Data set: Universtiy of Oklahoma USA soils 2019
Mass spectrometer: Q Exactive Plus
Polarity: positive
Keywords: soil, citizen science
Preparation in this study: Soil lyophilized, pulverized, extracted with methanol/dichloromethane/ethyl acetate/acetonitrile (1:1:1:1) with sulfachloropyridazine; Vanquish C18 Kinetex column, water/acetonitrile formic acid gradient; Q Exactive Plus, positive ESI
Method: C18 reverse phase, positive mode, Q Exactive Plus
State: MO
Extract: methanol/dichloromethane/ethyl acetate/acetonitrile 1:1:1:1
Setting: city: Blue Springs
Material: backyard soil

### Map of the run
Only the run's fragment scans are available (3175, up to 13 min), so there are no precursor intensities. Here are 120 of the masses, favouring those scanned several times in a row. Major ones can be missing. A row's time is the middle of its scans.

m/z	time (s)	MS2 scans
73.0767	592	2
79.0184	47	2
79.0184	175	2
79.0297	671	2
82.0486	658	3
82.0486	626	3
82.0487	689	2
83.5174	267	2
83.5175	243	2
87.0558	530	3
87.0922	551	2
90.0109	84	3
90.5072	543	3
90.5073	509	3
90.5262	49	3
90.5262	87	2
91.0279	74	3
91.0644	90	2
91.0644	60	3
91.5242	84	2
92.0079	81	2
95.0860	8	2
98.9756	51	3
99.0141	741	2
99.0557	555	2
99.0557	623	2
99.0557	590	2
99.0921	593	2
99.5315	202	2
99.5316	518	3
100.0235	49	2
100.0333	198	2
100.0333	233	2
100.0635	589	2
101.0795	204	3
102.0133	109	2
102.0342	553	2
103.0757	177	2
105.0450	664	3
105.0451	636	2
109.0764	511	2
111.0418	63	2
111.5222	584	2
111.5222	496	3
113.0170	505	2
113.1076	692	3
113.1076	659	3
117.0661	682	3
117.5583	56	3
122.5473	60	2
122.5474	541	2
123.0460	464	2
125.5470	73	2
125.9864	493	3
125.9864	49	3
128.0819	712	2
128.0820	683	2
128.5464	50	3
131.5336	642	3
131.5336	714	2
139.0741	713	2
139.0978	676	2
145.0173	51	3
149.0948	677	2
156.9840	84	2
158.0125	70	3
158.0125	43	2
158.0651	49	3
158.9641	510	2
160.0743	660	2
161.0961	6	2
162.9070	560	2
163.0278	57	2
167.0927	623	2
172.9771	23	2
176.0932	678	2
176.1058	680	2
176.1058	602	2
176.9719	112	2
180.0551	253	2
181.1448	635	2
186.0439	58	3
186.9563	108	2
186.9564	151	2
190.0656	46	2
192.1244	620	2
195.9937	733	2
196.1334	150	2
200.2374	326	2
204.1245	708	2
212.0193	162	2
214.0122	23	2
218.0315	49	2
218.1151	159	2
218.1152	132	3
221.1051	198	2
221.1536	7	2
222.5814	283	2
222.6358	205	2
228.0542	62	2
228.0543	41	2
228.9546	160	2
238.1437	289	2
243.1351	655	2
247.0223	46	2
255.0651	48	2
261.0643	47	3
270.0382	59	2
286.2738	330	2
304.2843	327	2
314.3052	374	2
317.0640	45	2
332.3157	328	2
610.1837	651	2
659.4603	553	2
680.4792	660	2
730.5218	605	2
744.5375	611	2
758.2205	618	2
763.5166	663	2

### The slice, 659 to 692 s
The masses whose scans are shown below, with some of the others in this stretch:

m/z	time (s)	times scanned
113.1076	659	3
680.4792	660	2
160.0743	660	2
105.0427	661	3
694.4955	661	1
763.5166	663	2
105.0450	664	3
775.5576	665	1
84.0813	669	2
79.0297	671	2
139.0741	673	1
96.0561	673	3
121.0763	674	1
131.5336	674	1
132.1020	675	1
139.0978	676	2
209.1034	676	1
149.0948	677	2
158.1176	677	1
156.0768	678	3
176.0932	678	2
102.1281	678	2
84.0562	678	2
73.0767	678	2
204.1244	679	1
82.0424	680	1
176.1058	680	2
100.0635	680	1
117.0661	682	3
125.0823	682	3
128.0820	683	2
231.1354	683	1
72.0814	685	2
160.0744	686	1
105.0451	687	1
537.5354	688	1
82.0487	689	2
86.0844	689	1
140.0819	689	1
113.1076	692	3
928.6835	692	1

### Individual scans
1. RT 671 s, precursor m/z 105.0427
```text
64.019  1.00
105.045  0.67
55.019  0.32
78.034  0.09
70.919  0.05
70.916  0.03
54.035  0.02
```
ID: Tentative composition C6H5N2+.
Peak assignments:
  105.045 C6H5N2+ (precursor)
  78.034 C5H4N+ (HCN lost)
  64.019 C4H2N+ (C2H3N lost)

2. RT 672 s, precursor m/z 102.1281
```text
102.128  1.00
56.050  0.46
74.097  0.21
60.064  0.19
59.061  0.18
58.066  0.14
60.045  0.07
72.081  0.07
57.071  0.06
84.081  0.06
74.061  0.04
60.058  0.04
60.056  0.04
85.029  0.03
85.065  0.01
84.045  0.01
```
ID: The ion is C6H16N+.

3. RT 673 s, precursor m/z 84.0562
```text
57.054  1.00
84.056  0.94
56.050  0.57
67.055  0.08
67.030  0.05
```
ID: Small ions: 67.055 C5H7+, 67.030 C3H3N2+, 56.050 C3H6N+. No formula scored well. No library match.

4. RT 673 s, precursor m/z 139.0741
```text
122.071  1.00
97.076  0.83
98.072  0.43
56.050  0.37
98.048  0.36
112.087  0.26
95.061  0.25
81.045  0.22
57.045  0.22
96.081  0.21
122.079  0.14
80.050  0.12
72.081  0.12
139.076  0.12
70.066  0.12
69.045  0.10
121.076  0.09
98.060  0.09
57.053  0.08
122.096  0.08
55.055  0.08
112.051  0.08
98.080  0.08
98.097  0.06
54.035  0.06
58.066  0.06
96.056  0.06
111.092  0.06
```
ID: Small ions: 97.076 C5H9N2+, 95.061 C5H7N2+, 81.045 C4H5N2+, 80.050 C5H6N+, 72.081 C4H10N+, 70.066 C4H8N+, 69.045 C3H5N2+, 58.066 C3H8N+, 55.055 C4H7+. No formula scored well. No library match.

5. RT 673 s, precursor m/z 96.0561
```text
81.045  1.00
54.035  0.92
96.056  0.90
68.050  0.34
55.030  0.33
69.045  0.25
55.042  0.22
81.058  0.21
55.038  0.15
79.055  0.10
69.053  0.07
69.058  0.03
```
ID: Tentative composition C4H6N3+.

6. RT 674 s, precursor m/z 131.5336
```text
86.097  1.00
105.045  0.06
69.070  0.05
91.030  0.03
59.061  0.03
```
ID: No formula scored well. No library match.

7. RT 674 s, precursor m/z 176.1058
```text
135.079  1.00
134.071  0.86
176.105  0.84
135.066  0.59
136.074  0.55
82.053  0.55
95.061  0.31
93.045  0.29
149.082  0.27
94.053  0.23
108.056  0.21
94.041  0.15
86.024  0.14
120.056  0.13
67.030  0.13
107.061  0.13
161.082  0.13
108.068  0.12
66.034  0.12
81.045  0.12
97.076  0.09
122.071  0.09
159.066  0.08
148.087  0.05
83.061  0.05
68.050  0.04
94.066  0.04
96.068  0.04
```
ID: Small ions: 122.071 C6H8N3+, 107.061 C6H7N2+, 66.034 C4H4N+. No formula scored well. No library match.

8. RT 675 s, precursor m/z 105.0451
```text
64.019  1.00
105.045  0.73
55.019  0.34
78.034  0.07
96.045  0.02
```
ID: Tentative composition C6H5N2+. A better scan would help confirm this.
Peak assignments:
  105.045 C6H5N2+ (precursor)
  78.034 C5H4N+ (HCN lost)
  64.019 C4H2N+ (C2H3N lost)

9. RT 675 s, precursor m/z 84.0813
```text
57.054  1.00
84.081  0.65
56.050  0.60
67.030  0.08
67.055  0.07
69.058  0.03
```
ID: Ion C5H10N+, likely [M+H]+ of C5H9N; structure open.

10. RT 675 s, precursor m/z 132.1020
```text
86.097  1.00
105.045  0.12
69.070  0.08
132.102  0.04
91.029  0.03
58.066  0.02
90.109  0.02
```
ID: Tentatively Isoleucine, CCC(C)C(N)C(=O)O or a related isomer (C6H13NO2, [M+H]+).
Peak assignments:
  132.102 C6H14NO2+ (precursor)
  86.097 C5H12N+ (CH2O2 lost)
  69.070 C5H9+ (CH5NO2 lost)

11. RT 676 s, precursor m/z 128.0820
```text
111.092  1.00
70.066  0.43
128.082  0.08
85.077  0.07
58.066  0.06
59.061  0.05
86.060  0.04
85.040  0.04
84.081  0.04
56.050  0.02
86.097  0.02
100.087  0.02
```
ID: Tentative composition C5H10N3O+. Some main peaks are unassigned, so the spectrum may be mixed.

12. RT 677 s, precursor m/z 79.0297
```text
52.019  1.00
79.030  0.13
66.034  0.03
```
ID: Ion C4H3N2+, likely [M+H]+ of C4H2N2; structure open. A better scan would help confirm this.
Peak assignments:
  79.030 C4H3N2+ (precursor)
  52.019 C3H2N+ (HCN lost)

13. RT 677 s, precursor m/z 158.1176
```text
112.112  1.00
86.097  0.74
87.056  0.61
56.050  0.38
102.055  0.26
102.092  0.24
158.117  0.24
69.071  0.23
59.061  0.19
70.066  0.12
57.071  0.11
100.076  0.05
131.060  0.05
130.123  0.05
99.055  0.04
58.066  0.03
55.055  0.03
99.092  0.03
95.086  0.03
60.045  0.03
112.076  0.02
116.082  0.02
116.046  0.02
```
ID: Ion C8H16NO2+, likely [M+H]+ of C8H15NO2; structure open.
Peak assignments:
  158.117 C8H16NO2+ (precursor)
  130.123 C7H16NO+ (CO lost)
  112.112 C7H14N+ (CH2O2 lost)
  102.092 C5H12NO+ (C3H4O lost)
  102.055 C4H8NO2+ (C4H8 lost)
  100.076 C5H10NO+ (C3H6O lost)
  86.097 C5H12N+ (C3H4O2 lost)
  70.066 C4H8N+ (C4H8O2 lost)
  69.071 C5H9+ (C3H7NO2 lost)
  57.071 C4H9+
  56.050 C3H6N+
Possible structures for C8H15NO2 [M+H]+ (probability):
  13% 2-(ethenylamino)-4-methylpentanoic acid, C=CNC(CC(C)C)C(=O)O
  4% 2-methyl-4-(2-methylpropyl)-1,3-oxazolidin-5-one, CC(C)CC1NC(C)OC1=O
  83% other

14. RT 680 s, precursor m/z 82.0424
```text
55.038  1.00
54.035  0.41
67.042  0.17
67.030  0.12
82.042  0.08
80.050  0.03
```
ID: Small ions: 67.030 C3H3N2+, 54.035 C3H4N+. No formula scored well. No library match.

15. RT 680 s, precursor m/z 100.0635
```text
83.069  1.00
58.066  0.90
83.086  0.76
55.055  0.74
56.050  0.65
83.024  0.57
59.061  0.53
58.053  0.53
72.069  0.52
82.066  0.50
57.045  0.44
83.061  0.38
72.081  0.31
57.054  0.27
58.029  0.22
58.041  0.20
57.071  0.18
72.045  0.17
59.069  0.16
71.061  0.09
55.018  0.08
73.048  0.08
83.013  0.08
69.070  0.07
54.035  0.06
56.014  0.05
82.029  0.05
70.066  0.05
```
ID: Mass differences fit CO to 72.069, C2H2O to 58.053. Small ions: 83.061 C4H7N2+, 72.045 C3H6NO+, 71.061 C3H7N2+, 59.061 C2H7N2+, 58.066 C3H8N+, 58.029 C2H4NO+, 57.045 C2H5N2+, 56.050 C3H6N+, 56.014 C2H2NO+, 55.055 C4H7+, 55.018 C3H3O+, 54.035 C3H4N+. No formula scored well. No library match.

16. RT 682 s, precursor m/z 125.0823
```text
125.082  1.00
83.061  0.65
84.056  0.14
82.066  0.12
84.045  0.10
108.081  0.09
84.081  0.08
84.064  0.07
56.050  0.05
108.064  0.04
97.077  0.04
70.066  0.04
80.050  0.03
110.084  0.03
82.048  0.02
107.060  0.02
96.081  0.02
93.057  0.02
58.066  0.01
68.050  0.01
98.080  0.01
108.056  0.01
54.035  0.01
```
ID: Formula candidates: C5H9N4+, score 0.66. If right, neutral C5H8N4, [M+H]+. Under C5H9N4+: fragments: 84.056 C3H6N3+, 83.061 C4H7N2+, 70.066 C4H8N+, 56.050 C3H6N+. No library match.

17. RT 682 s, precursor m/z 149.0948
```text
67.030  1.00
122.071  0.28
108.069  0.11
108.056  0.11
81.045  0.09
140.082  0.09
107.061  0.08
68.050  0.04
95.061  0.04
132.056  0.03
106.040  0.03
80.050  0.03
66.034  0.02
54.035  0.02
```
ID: Small ions: 81.045 C4H5N2+. No formula scored well. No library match.

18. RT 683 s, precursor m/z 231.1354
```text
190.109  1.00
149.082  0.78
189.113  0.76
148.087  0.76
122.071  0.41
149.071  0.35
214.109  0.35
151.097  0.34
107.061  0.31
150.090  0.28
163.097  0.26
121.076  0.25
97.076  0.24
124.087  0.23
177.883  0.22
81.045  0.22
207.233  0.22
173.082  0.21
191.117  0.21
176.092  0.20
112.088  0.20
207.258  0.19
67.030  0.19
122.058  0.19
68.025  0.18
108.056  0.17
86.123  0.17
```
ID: Mass differences fit NH3 to 214.109. Formula candidates: C11H15N6+, score 0.71; C10H19N2O4+, score 0.12. Under C11H15N6+: peaks explained: 214.109 C11H12N5+, 190.109 C9H12N5+, 189.113 C10H13N4+, 176.092 C8H10N5+, 173.082 C9H9N4+, 163.097 C8H11N4+, 151.097 C7H11N4+, 149.082 C7H9N4+, 148.087 C8H10N3+, 124.087 C6H10N3+, 122.071 C6H8N3+, 121.076 C7H9N2+, 112.088 C5H10N3+, 108.056 C5H6N3+, 107.061 C6H7N2+, 97.076 C5H9N2+, 81.045 C4H5N2+, 67.030 C3H3N2+. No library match.

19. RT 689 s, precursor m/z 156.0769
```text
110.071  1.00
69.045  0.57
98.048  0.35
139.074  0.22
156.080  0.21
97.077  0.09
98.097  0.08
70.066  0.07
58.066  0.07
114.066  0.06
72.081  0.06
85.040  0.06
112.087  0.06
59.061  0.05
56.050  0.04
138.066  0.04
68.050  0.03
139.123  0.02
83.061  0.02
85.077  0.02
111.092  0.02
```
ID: Likely histidine, NC(Cc1c[nH]cn1)C(=O)O (C6H9N3O2, [M+H]+).
Peak assignments:
  139.074 C6H9N3O+•
  114.066 C4H8N3O+ (C2H2O lost)
  112.087 C5H10N3+ (CO2 lost)
  110.071 C5H8N3+ histidine immonium
  97.077 C5H9N2+ (CHNO2 lost)
  85.040 C3H5N2O+ (C3H5NO lost)
  72.081 C4H10N+ (C2N2O2 lost)
  70.066 C4H8N+ (C2H2N2O2 lost)
  69.045 C3H5N2+ (C3H5NO2 lost)
  59.061 C2H7N2+ (C4H3NO2 lost)
  58.066 C3H8N+ (C3H2N2O2 lost)
  56.050 C3H6N+
Possible structures for C6H9N3O2 [M+H]+ (probability):
  76% histidine, NC(Cc1c[nH]cn1)C(=O)O
  24% other

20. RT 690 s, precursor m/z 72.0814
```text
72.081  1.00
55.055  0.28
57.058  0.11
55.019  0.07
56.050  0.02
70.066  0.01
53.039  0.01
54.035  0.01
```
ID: Ion C4H10N+, likely [M+H]+ of C4H9N; structure open.
Peak assignments:
  72.081 C4H10N+ (precursor)
  56.050 C3H6N+ (CH4 lost)
  55.055 C4H7+ (NH3 lost)
Possible structures (probability):
  24% Pyrrolidine, C1CCNC1 as [M+H]+
  5% 1-amino-2-methylpropan-2-ol, CC(C)(O)CN as [M+H-H2O]+
  71% other

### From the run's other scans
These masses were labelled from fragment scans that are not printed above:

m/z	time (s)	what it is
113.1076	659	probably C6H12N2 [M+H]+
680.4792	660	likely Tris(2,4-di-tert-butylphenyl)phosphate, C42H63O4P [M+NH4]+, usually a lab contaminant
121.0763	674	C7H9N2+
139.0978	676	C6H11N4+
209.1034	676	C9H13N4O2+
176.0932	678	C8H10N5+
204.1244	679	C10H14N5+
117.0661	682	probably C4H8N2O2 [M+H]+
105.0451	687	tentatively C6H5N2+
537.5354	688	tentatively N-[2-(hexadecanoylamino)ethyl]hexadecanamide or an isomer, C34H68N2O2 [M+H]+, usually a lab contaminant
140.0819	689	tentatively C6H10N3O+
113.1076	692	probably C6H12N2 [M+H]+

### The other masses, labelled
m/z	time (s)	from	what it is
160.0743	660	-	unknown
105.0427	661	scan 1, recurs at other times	tentatively C6H5N2+ (perhaps background, or a peak's tail)
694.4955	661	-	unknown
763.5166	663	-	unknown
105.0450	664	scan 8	tentatively C6H5N2+
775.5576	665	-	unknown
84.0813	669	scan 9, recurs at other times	probably C5H9N [M+H]+ (perhaps background, or a peak's tail)
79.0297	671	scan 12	probably C4H2N2 [M+H]+
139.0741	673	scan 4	unknown
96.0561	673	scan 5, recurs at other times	tentatively C4H6N3+ (perhaps background, or a peak's tail)
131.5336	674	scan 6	unknown
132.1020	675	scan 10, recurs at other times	tentatively Isoleucine or an isomer, C6H13NO2 [M+H]+ (perhaps background, or a peak's tail)
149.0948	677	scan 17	unknown
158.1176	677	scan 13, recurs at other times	probably C8H15NO2 [M+H]+ (perhaps background, or a peak's tail)
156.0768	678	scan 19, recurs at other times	likely histidine, C6H9N3O2 [M+H]+ (perhaps background, or a peak's tail)
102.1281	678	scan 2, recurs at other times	probably C6H16N+ (perhaps background, or a peak's tail)
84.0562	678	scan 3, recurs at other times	unknown (perhaps background, or a peak's tail)
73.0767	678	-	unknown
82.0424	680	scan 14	unknown
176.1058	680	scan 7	unknown
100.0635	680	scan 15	unknown
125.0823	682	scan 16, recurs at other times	unknown (perhaps background, or a peak's tail)
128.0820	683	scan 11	tentatively C5H10N3O+ (the spectrum may be mixed)
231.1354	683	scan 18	unknown
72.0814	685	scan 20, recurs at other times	probably C4H9N [M+H]+ (perhaps background, or a peak's tail)
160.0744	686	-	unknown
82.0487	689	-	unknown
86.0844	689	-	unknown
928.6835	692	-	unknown